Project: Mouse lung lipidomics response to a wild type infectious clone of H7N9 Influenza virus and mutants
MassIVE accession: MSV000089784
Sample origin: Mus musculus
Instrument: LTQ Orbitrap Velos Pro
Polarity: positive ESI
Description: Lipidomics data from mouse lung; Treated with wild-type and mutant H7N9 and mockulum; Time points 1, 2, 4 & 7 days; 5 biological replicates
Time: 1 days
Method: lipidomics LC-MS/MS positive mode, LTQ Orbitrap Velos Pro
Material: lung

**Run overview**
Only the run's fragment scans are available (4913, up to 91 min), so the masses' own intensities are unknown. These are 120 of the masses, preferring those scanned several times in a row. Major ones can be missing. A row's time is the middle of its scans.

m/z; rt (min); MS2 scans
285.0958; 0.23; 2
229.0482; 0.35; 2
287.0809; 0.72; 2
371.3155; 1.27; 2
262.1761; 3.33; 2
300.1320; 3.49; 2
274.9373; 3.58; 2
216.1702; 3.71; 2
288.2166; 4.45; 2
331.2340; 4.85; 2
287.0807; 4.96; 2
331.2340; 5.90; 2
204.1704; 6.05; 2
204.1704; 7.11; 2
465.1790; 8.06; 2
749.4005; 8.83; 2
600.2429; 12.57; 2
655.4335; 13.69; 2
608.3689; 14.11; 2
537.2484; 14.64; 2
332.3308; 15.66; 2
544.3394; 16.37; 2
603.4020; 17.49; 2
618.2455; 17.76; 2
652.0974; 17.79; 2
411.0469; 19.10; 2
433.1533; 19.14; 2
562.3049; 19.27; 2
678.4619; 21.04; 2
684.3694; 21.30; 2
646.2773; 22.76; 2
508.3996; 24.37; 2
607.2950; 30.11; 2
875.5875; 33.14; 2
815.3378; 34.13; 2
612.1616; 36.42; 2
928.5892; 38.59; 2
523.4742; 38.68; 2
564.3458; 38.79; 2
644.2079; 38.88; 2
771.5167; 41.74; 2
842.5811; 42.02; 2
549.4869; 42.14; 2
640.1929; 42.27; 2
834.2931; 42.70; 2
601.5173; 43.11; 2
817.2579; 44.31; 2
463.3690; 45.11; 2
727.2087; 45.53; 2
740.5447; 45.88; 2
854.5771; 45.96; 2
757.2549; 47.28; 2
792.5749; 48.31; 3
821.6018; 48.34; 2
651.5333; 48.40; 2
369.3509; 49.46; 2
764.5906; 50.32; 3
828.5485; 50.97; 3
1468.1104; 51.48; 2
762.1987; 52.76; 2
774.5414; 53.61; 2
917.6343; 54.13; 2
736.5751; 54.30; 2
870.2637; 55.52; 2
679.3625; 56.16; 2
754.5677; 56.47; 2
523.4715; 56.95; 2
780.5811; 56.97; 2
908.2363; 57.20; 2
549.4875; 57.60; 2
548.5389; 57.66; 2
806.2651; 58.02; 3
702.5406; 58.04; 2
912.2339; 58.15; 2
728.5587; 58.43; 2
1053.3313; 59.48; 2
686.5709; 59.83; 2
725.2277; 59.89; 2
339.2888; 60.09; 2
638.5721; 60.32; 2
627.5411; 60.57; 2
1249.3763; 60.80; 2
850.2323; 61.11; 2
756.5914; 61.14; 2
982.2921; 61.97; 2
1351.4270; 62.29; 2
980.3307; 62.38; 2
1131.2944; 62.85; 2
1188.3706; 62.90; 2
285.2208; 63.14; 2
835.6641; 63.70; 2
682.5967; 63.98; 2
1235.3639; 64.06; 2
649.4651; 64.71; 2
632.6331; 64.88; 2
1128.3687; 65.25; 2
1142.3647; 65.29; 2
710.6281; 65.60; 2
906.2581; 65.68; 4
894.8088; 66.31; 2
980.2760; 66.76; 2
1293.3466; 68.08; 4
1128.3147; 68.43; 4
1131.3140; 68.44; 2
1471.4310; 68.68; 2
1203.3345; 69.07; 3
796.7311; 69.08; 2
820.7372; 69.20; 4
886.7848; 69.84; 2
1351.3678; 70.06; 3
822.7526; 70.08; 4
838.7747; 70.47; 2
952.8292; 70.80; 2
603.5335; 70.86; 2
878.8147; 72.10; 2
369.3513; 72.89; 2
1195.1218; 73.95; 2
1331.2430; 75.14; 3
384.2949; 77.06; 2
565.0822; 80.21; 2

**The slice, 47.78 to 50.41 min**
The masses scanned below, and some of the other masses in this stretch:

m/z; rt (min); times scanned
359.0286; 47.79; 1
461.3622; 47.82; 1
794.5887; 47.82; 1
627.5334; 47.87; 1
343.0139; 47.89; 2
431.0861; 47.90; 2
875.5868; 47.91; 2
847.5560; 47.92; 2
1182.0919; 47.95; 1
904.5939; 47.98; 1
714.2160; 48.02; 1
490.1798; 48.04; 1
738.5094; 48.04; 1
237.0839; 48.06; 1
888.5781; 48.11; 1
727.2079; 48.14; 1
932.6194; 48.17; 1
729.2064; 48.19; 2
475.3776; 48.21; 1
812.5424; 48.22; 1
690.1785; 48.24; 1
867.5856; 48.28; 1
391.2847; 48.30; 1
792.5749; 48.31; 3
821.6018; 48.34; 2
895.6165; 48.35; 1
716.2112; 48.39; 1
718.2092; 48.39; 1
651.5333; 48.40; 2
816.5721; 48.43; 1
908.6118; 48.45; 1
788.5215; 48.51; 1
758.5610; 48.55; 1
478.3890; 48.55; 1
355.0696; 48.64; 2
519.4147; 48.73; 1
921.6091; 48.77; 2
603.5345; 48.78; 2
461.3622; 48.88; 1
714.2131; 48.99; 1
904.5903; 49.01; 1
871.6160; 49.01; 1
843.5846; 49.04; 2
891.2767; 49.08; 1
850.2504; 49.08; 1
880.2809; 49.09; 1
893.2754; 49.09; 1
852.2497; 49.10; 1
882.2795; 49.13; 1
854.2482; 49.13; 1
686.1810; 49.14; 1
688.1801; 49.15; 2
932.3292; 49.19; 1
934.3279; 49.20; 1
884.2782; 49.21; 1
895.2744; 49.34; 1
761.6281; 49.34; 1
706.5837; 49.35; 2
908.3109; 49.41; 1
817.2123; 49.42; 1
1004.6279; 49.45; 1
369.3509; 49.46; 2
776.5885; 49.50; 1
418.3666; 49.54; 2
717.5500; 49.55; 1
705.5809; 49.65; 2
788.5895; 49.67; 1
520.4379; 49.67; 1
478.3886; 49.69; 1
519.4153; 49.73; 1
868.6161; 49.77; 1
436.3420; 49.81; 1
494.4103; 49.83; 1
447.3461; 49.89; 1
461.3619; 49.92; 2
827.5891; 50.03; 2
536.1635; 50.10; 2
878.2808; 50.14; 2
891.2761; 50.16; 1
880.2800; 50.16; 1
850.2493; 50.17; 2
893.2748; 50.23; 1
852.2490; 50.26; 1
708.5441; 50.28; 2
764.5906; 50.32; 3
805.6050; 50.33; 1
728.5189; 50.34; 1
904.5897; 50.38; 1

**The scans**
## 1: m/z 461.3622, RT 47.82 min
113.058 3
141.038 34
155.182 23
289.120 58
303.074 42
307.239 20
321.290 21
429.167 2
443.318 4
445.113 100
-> Tentative composition C29H49O4+. A better scan would help confirm this. Much of the strong signal is not assigned to this ion.

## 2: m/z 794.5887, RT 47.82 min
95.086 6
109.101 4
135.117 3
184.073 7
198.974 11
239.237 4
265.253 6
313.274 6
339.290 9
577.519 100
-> Tentative composition C42H85NO10P+.
Annotated peaks: 95.086 = C7H11+ | 109.101 = C8H13+ | 184.073 = C5H15NO4P+ | 239.237 = C16H31O+ | 265.253 = C18H33O+ | 313.274 = C19H37O3+ | 339.290 = C21H39O3+ | 577.519 = C37H69O4+

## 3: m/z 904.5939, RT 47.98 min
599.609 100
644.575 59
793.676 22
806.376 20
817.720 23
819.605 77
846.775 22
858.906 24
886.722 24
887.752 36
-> Tentative composition C47H87NO13P+. A better scan would help confirm this.

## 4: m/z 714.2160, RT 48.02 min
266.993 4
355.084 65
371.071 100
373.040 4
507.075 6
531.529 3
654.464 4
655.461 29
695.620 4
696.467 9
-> Ranked ion formulas (unconfirmed): C36H37NNaO13+, score 0.09.

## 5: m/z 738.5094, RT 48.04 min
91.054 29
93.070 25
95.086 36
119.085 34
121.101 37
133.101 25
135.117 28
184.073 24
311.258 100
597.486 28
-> The ion is C41H73NO8P+. Confidence 1.00. Class: Glycerophospholipids.
Annotated peaks: 91.054 = C7H7+ | 93.070 = C7H9+ | 95.086 = C7H11+ | 119.085 = C9H11+ | 121.101 = C9H13+ | 133.101 = C10H13+ | 135.117 = C10H15+ | 184.073 = C5H15NO4P+ | 311.258 = C19H35O3+

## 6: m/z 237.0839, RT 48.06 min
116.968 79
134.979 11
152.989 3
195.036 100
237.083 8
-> Reads as inorganic or metal-containing ion. Confidence 0.93.

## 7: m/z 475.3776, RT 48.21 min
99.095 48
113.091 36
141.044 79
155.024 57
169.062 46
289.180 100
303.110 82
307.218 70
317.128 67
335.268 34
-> Tentative composition C30H51O4+. Much of the strong signal is not assigned to this ion.

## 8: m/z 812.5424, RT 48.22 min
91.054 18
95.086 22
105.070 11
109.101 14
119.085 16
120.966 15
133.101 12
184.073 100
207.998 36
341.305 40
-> Likely formula C44H78NO10P ([M+H]+, ion C44H79NO10P+). Confidence 0.99. Class: Glycerophospholipids.
Annotated peaks: 91.054 = C7H7+ | 95.086 = C7H11+ | 105.070 = C8H9+ | 109.101 = C8H13+ | 119.085 = C9H11+ | 133.101 = C10H13+ | 184.073 = C5H15NO4P+ | 341.305 = C21H41O3+

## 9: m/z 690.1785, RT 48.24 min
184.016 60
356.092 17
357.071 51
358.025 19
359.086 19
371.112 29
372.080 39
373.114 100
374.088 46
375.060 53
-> Ranked ion formulas (unconfirmed): C33H33NNaO14+, score 0.21.

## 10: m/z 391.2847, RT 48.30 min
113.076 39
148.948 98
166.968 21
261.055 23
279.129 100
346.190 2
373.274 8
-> Tentative composition C24H39O4+. A better scan would help confirm this. Much of the strong signal is not assigned to this ion.

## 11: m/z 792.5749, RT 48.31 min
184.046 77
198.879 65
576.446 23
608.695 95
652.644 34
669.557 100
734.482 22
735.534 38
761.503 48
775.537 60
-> Tentative composition C42H83NO10P+.

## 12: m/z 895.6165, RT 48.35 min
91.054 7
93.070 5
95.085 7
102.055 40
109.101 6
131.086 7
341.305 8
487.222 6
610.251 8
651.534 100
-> A weak lead: PS 43:6, C49H84NO10P, [M+NH4]+. Confidence 0.65.
Annotated peaks: 91.054 = C7H7+ | 93.070 = C7H9+ | 95.085 = C7H11+ | 102.055 = C4H8NO2+ | 109.101 = C8H13+ | 131.086 = C10H11+ | 341.305 = C21H41O3+

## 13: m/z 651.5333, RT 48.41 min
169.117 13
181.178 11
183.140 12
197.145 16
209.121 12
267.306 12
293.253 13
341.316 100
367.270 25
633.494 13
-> The ion is C43H71O4+. A better scan would help confirm this. Much of the strong signal is not assigned to this ion.

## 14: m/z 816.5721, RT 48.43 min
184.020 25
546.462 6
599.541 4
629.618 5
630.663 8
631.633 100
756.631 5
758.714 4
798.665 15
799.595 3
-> Tentative composition C44H83NO10P+. A better scan would help confirm this.

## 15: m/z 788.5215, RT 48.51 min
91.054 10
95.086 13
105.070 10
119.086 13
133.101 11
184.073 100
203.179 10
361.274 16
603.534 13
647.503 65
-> The ion is C45H75NO8P+. Confidence 1.00. Class: Glycerophospholipids.
Annotated peaks: 91.054 = C7H7+ | 95.086 = C7H11+ | 105.070 = C8H9+ | 119.086 = C9H11+ | 133.101 = C10H13+ | 184.073 = C5H15NO4P+ | 203.179 = C15H23+ | 361.274 = C23H37O3+ | 603.534 = C39H71O4+ | 647.503 = C43H67O4+

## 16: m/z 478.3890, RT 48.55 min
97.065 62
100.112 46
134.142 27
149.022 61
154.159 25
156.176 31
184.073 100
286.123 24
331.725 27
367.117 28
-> Small ions: 154.159 C10H20N+, 100.112 C6H14N+, 97.065 C6H9O+.

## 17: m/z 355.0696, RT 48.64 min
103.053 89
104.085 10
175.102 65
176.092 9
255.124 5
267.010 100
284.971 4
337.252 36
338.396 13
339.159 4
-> Reads as siloxane background ion. A better scan would help confirm this. Confidence 0.93.

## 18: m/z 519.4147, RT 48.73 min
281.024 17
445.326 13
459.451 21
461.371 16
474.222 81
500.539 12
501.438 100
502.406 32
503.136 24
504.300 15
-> Tentative composition C31H55N2O4+. Another ion of the same compound would help confirm this. Much of the strong signal is not assigned to this ion.

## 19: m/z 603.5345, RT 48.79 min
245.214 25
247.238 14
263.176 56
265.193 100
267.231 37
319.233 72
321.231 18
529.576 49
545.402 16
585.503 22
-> Tentative composition C39H71O4+.

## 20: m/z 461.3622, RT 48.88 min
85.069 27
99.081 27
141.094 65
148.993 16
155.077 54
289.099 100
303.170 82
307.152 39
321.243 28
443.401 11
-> Tentative composition C29H49O4+. A better scan would help confirm this. Much of the strong signal is not assigned to this ion.

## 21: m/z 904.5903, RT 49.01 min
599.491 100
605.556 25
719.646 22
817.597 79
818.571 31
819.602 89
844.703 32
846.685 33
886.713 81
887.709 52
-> Tentative composition C47H87NO13P+. A better scan would help confirm this.

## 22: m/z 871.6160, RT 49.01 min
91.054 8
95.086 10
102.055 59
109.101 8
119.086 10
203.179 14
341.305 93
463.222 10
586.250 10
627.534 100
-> Small ions: 119.086 C9H11+, 109.101 C8H13+, 102.055 C4H8NO2+, 95.086 C7H11+, 91.054 C7H7+.

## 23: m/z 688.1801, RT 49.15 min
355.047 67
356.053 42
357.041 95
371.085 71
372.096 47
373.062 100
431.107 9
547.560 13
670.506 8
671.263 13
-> Reads as siloxane background ion. A better scan would help confirm this. Confidence 0.93.

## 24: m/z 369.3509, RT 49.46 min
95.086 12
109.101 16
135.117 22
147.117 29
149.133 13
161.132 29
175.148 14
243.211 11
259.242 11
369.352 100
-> The ion is C27H45+. Confidence 1.00. Class: Steroids and steroid derivatives.
Annotated peaks: 95.086 = C7H11+ | 109.101 = C8H13+ | 135.117 = C10H15+ | 147.117 = C11H15+ | 149.133 = C11H17+ | 161.132 = C12H17+ | 175.148 = C13H19+ | 243.211 = C18H27+ | 259.242 = C19H31+ | 369.352 = C27H45+ (precursor)

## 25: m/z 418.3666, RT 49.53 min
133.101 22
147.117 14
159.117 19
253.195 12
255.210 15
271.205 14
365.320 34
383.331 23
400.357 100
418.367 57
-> The ion is C27H48NO2+. Confidence 1.00. Class: Steroids and steroid derivatives.
Annotated peaks: 133.101 = C10H13+ | 147.117 = C11H15+ | 159.117 = C12H15+ | 365.320 = C27H41+ loss of 2 H2O + NH3 | 383.331 = C27H43O+ loss of H2O + NH3 | 400.357 = C27H46NO+ loss of H2O | 418.367 = C27H48NO2+ (precursor)

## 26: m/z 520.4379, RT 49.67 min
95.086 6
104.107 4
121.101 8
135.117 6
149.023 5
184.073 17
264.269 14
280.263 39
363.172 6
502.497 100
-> Small ions: 135.117 C10H15+, 121.101 C9H13+, 95.086 C7H11+.

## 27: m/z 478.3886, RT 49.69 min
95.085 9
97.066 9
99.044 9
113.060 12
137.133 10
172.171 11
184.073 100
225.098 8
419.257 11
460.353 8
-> Small ions: 137.133 C10H17+, 99.044 C5H7O2+, 97.066 C6H9O+, 95.085 C7H11+.

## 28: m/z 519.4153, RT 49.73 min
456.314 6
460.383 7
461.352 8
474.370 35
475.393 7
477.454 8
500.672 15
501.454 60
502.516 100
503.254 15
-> Tentative composition C31H55N2O4+. Another ion of the same compound would help confirm this. Much of the strong signal is not assigned to this ion.

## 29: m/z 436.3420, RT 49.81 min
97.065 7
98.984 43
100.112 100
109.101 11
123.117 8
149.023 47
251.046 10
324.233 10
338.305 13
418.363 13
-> Small ions: 123.117 C9H15+, 109.101 C8H13+, 100.112 C6H14N+, 97.065 C6H9O+.

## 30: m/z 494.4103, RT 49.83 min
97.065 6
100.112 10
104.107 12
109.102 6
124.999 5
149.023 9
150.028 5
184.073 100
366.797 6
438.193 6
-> Small ions: 109.102 C8H13+, 104.107 C5H14NO+, 100.112 C6H14N+, 97.065 C6H9O+.

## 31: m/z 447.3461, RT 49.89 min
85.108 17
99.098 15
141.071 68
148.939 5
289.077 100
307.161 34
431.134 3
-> Tentative composition C28H47O4+. A better scan would help confirm this. Much of the strong signal is not assigned to this ion.

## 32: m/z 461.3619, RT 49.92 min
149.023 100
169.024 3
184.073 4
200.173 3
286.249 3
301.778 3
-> Tentative composition C29H49O4+. Confidence 0.72. Class: Benzene and substituted derivatives.
Candidates for C29H48O4 [M+H]+, with the chance of each: 1-O-decyl 2-O-undecyl benzene-1,2-dicarboxylate, CCCCCCCCCCCOC(=O)c1ccccc1C(=O)OCCCCCCCCCC: 0.24 | 1-O-decyl 2-O-(9-methyldecyl) benzene-1,2-dicarboxylate, CCCCCCCCCCOC(=O)c1ccccc1C(=O)OCCCCCCCCC(C)C: 0.09 | 2-O-(8-methylnonyl) 1-O-undecyl benzene-1,2-dicarboxylate, CCCCCCCCCCCOC(=O)c1ccccc1C(=O)OCCCCCCCC(C)C: 0.06 | CCCCCCCCCCCCCCOC(=O)c1ccccc1C(=O)OC(C)CCC(C)C: 0.04 | something else: 0.57
Annotated peaks: 149.023 = C8H5O3+

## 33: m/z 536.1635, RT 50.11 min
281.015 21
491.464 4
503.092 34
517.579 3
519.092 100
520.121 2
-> Reads as siloxane background ion. A better scan would help confirm this. Confidence 0.93.

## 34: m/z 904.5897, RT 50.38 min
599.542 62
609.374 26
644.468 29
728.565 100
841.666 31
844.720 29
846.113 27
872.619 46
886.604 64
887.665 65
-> Tentative composition C47H87NO13P+.

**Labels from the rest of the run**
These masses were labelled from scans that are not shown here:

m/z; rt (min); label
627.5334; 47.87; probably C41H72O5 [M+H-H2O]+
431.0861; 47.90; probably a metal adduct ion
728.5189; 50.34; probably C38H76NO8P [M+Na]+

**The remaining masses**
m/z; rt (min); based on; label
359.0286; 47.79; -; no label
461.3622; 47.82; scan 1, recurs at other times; tentatively C29H49O4+ (the spectrum may be mixed) (perhaps background, or a peak's tail)
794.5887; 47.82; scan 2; tentatively C42H85NO10P+
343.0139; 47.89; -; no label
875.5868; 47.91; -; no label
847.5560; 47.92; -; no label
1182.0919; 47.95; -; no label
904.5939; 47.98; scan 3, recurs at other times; tentatively C47H87NO13P+ (perhaps background, or a peak's tail)
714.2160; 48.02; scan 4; no label
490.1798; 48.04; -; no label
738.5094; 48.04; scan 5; C41H73NO8P+
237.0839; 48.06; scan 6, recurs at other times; probably an inorganic or metal-containing ion (perhaps background, or a peak's tail)
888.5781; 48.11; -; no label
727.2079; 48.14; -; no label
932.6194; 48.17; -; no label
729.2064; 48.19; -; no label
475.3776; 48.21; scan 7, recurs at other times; tentatively C30H51O4+ (the spectrum may be mixed) (perhaps background, or a peak's tail)
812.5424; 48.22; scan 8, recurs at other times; probably C44H78NO10P [M+H]+ (perhaps background, or a peak's tail)
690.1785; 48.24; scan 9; no label
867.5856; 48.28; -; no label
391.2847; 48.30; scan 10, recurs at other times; tentatively C24H39O4+ (the spectrum may be mixed) (perhaps background, or a peak's tail)
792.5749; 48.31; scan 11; tentatively C42H83NO10P+
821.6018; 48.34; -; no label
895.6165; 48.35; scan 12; tentatively PS 43:6, C49H84NO10P [M+NH4]+
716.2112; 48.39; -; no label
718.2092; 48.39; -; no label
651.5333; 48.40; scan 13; probably C43H71O4+ (the spectrum may be mixed)
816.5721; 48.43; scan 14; tentatively C44H83NO10P+
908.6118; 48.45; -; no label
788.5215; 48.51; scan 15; C45H75NO8P+
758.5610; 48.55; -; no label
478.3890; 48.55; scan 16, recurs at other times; no label (perhaps background, or a peak's tail)
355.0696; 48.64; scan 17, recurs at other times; probably a siloxane background ion (perhaps background, or a peak's tail)
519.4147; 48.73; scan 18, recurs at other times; tentatively C31H55N2O4+ (the spectrum may be mixed) (perhaps background, or a peak's tail)
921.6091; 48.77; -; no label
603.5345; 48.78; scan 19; tentatively C39H71O4+
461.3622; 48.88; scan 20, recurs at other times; tentatively C29H49O4+ (the spectrum may be mixed) (perhaps background, or a peak's tail)
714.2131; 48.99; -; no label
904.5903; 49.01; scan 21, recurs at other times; tentatively C47H87NO13P+ (perhaps background, or a peak's tail)
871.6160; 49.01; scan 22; no label
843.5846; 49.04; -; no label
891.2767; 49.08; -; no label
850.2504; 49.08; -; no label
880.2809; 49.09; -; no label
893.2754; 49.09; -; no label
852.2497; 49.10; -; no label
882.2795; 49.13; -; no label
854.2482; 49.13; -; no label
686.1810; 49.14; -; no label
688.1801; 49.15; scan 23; probably a siloxane background ion
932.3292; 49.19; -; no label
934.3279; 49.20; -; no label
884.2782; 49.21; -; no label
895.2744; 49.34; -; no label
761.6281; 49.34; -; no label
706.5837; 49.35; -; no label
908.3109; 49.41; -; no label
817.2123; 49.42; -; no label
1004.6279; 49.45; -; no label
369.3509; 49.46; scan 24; C27H45+
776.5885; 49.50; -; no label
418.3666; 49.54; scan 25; C27H48NO2+
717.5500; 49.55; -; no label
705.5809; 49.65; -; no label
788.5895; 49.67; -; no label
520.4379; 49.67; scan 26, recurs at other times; no label (perhaps background, or a peak's tail)
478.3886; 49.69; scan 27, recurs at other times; no label (perhaps background, or a peak's tail)
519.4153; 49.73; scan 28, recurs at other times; tentatively C31H55N2O4+ (the spectrum may be mixed) (perhaps background, or a peak's tail)
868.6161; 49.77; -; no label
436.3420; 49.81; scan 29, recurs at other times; no label (perhaps background, or a peak's tail)
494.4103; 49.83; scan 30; no label
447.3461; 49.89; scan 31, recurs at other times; tentatively C28H47O4+ (the spectrum may be mixed) (perhaps background, or a peak's tail)
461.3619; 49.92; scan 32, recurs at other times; tentatively C29H49O4+ (perhaps background, or a peak's tail)
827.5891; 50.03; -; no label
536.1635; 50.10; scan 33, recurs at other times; probably a siloxane background ion (perhaps background, or a peak's tail)
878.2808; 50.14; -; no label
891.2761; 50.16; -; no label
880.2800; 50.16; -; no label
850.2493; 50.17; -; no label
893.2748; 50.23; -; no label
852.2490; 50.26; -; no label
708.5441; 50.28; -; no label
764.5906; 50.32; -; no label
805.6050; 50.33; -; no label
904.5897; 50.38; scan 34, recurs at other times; tentatively C47H87NO13P+ (perhaps background, or a peak's tail)